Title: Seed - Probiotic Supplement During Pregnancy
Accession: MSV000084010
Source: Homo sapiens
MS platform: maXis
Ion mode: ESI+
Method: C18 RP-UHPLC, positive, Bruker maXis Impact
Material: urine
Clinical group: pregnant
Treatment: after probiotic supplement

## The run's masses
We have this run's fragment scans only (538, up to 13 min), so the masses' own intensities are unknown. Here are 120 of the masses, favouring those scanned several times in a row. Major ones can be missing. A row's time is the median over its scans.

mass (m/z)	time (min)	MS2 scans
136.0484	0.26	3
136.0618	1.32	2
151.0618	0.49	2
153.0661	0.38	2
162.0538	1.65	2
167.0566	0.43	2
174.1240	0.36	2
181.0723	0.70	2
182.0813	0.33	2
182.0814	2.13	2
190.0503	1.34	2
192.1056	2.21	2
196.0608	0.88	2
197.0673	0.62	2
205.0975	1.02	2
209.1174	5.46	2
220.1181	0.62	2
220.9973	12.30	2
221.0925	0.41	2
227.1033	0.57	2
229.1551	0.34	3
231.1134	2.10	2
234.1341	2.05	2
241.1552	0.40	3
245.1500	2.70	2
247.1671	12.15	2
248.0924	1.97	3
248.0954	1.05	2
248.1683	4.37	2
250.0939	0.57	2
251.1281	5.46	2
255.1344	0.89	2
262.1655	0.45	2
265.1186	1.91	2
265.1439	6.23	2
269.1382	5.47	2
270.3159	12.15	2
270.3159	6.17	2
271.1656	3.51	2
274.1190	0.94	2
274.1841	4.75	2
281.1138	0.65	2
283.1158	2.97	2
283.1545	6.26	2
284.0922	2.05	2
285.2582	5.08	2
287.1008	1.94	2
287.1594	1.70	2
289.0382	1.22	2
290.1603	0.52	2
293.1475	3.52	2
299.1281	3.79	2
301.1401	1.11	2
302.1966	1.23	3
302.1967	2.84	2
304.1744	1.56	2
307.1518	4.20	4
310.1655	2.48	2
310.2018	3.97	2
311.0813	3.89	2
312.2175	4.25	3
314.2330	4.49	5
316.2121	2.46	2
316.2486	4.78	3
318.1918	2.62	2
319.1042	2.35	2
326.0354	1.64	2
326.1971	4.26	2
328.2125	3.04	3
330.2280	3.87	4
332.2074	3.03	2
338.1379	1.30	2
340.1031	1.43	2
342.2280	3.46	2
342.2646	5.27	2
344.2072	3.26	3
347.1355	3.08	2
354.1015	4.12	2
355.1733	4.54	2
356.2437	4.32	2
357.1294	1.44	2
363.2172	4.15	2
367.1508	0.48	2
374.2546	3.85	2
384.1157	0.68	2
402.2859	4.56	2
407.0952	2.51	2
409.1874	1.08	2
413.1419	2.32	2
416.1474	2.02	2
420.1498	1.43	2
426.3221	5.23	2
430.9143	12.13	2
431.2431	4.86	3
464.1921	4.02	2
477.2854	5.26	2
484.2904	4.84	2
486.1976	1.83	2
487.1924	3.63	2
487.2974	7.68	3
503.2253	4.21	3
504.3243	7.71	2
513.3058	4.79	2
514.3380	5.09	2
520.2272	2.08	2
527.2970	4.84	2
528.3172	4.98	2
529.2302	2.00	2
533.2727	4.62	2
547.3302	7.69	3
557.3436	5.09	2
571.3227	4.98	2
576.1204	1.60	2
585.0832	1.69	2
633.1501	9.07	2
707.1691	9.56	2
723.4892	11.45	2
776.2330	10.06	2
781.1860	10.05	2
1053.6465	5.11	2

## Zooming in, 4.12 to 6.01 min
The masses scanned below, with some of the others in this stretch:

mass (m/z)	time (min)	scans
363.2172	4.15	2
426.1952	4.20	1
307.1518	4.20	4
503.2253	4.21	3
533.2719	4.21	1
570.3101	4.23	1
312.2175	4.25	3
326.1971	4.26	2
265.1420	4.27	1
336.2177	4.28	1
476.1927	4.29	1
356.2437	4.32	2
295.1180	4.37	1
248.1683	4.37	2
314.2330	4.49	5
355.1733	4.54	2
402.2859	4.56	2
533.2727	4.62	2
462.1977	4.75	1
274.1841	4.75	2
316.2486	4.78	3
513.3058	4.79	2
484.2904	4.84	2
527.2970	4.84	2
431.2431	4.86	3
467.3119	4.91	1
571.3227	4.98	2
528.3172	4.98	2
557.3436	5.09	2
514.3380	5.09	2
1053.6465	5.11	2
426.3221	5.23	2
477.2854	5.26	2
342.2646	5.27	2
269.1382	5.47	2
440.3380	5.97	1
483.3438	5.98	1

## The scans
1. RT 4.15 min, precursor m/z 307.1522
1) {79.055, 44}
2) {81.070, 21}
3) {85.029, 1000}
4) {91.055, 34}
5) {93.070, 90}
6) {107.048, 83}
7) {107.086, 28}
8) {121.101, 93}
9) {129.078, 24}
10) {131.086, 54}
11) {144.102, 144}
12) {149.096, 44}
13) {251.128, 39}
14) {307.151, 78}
Best ion formula, uncertain: C15H24NaO5+. This spectrum alone may not be enough to confirm it. Confidence 0.52.
Peaks:
79.055: C6H7+
85.029: C4H5O2+
93.070: C7H9+
107.048: C7H7O+
121.101: C9H13+
131.086: C10H11+
149.096: C10H13O+
307.151: C15H24NaO5+ (precursor)

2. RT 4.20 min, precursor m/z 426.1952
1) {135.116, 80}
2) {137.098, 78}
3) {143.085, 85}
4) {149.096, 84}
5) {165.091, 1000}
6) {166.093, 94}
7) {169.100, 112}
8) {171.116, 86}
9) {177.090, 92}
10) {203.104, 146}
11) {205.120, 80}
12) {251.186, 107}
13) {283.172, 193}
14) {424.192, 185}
Best ion formula, uncertain: C21H32NO6S+. Confidence 0.54.
Peaks:
143.085: C11H11+
149.096: C10H13O+
165.091: C10H13O2+
169.100: C13H13+
177.090: C11H13O2+
251.186: C12H27O5+
283.172: C16H27O2S+

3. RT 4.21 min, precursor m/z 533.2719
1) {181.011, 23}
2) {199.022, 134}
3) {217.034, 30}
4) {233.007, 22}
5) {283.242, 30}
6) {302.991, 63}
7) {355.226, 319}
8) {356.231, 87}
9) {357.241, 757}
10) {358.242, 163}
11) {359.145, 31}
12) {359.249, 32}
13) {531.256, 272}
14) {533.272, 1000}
Ion C27H42NaO9+, likely [M+Na]+ of C27H42O9; structure open. This scan alone may not settle the call. Confidence 0.86.
Peaks:
199.022: C6H8NaO6+
355.226: C21H32NaO3+
357.241: C21H34NaO3+
533.272: C27H42NaO9+ (precursor)

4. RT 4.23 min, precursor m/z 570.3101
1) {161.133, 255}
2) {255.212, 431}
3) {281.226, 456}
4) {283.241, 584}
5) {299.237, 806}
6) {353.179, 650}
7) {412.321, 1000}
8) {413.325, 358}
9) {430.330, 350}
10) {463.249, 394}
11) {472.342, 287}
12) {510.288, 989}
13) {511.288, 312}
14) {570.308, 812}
Ion C29H48NO8S+, likely [M+H]+ of C29H47NO8S; structure open. Confidence 0.85. Class: Steroids and steroid derivatives.
Peaks:
161.133: C12H17+
281.226: C21H29+
299.237: C21H31O+
353.179: C19H29O4S+
412.321: C27H42NO2+
472.342: C29H46NO4+ (loss of H2O4S)
510.288: C27H44NO6S+ (loss of C2H4O2)
570.308: C29H48NO8S+ (precursor)

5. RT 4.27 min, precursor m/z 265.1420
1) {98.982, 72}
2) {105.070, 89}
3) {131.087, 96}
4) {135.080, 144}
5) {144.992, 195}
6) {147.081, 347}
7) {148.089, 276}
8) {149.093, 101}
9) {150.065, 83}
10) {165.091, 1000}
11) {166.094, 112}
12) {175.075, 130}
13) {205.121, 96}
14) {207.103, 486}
By mass alone: 135.080 C9H11O+. No formula scored well. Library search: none.

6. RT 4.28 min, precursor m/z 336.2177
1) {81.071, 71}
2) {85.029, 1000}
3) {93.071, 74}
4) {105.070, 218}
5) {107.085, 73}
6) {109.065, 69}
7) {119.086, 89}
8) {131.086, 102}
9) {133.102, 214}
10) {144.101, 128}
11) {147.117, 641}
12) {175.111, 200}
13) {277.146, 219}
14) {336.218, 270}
Tentatively the lipid CAR 12:4 (C19H29NO4, [M+H]+). Confidence 0.62.
Peaks:
85.029: C4H5O2+
105.070: C8H9+
107.085: C8H11+
109.065: C7H9O+
119.086: C9H11+
131.086: C10H11+
133.102: C10H13+
144.101: C7H14NO2+
147.117: C11H15+
175.111: C12H15O+
336.218: C19H30NO4+ (precursor)

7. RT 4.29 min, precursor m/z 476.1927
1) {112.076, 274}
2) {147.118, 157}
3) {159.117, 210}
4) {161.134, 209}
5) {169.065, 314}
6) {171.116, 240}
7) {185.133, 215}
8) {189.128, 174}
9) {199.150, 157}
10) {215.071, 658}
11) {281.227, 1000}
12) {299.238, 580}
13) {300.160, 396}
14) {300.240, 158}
Precursor loses C6H8O6 to 300.160. By mass alone: 159.117 C12H15+, 112.076 C6H10NO+. No formula scored well. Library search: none.

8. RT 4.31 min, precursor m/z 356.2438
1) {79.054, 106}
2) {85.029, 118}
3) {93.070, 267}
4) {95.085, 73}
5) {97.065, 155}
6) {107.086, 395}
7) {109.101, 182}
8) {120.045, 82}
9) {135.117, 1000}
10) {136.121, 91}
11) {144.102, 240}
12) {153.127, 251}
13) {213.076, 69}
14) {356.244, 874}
Ion C19H34NO5+, likely [M+H]+ of C19H33NO5; structure open. Confidence 0.71.
Peaks:
79.054: C6H7+
85.029: C4H5O2+
93.070: C7H9+
95.085: C7H11+
97.065: C6H9O+
107.086: C8H11+
109.101: C8H13+
120.045: C7H6NO+
135.117: C10H15+
144.102: C7H14NO2+
153.127: C10H17O+
213.076: C10H13O5+
356.244: C19H34NO5+ (precursor)

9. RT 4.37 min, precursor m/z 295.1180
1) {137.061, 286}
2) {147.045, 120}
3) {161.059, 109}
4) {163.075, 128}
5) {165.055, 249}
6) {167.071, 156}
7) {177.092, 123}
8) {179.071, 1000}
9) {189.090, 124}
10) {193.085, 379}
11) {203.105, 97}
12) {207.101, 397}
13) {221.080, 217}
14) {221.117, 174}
Ion C15H19O6+, likely [M+H]+ of C15H18O6; structure open. Confidence 0.82.
Peaks:
147.045: C9H7O2+
161.059: C10H9O2+
163.075: C10H11O2+
165.055: C9H9O3+
167.071: C9H11O3+
179.071: C10H11O3+
189.090: C12H13O2+
193.085: C11H13O3+
221.080: C12H13O4+ (loss of C3H6O2)
221.117: C13H17O3+ (loss of C2H2O3)

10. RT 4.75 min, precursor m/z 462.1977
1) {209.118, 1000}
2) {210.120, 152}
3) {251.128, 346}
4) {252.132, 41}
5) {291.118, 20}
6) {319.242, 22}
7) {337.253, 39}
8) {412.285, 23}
Ion C20H32NO11+, likely [M+NH4]+ of C20H28O11; structure open. Another ion of the same compound would help confirm this. Confidence 0.79.
Peaks:
209.118: C12H17O3+
251.128: C14H19O4+

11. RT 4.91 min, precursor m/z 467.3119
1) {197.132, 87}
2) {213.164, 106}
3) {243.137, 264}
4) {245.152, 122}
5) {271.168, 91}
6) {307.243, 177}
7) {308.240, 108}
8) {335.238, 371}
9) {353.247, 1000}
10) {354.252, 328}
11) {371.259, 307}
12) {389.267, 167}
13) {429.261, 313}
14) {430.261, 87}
Candidate ion formulas, none certain: C25H43N2O6+, score 0.23. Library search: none.

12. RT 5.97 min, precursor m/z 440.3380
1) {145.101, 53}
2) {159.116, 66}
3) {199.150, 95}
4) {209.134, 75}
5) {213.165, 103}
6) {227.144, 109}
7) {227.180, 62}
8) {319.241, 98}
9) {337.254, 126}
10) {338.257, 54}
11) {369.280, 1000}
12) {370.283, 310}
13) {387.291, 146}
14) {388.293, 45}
Likely Cholic Acid, Methyl Ester, COC(=O)CCC(C)C1CCC2C3C(O)CC4CC(O)CCC4(C)C3CC(O)C12C or a close isomer (C25H42O5, [M+NH4]+). Confidence 0.89. Class: Steroids and steroid derivatives.
Peaks:
145.101: C11H13+
159.116: C12H15+
227.144: C16H19O+
227.180: C17H23+
337.254: C24H33O+
369.280: C25H37O2+
Ranked candidates for C25H42O5 [M+NH4]+:
0.27 Cholic Acid, Methyl Ester, COC(=O)CCC(C)C1CCC2C3C(O)CC4CC(O)CCC4(C)C3CC(O)C12C
0.06 CC(CC(C)C1CCC2C3C(O)CC4CC(O)CCC4(C)C3CC(O)C12C)C(=O)O
0.03 COC(=O)CCC(C)C1CC(O)C2C3C(O)CC4CC(O)CCC4(C)C3CCC12C
0.64 not listed

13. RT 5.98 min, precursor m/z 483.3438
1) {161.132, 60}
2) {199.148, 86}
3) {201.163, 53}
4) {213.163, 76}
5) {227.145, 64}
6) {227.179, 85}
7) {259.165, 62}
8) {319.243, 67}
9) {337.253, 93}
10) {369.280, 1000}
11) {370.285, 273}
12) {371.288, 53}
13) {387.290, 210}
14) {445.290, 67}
Best ion formula, uncertain: C26H47N2O6+. Confidence 0.80. Class: Steroids and steroid derivatives.
Peaks:
161.132: C12H17+
199.148: C15H19+
201.163: C15H21+
213.163: C16H21+
227.179: C17H23+
259.165: C12H23N2O4+
319.243: C24H31+
337.253: C24H33O+
369.280: C25H37O2+
387.290: C25H39O3+

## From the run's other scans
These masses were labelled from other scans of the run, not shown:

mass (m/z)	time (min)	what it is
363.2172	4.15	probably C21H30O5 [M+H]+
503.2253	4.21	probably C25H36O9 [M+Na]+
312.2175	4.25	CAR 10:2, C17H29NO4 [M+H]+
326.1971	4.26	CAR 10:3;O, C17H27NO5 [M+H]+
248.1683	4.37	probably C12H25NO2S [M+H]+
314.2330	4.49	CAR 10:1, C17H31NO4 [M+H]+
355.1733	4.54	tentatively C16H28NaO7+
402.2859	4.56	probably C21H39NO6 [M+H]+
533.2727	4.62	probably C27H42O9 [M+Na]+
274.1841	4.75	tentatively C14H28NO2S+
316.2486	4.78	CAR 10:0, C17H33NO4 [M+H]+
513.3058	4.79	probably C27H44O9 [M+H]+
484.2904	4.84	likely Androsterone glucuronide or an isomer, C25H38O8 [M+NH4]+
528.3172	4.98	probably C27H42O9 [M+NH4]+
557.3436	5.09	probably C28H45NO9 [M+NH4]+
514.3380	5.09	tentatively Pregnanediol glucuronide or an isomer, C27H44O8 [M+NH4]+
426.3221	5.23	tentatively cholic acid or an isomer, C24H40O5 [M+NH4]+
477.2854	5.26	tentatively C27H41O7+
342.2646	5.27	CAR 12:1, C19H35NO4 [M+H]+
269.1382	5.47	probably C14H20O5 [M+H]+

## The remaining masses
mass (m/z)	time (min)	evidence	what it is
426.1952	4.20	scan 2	tentatively C21H32NO6S+
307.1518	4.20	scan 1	tentatively C15H24NaO5+
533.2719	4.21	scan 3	probably C27H42O9 [M+Na]+
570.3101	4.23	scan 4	probably C29H47NO8S [M+H]+
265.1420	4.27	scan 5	unknown
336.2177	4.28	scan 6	tentatively CAR 12:4, C19H29NO4 [M+H]+
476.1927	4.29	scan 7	unknown
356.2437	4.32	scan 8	probably C19H33NO5 [M+H]+
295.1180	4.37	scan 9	probably C15H18O6 [M+H]+
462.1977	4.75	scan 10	probably C20H28O11 [M+NH4]+
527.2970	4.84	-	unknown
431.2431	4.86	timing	probably [M+H-2H2O]+ of the molecule that gives 484.2904 (likely Androsterone glucuronide or an isomer)
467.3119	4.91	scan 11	unknown
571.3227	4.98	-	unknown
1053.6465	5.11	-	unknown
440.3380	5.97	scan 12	likely Cholic Acid, Methyl Ester or an isomer, C25H42O5 [M+NH4]+
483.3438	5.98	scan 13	tentatively C26H47N2O6+

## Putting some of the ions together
- At 4.84 min, 2 masses probably come from one molecule, likely Androsterone glucuronide or an isomer (C25H38O8): 484.2904 [M+NH4]+ and 431.2431 [M+H-2H2O]+.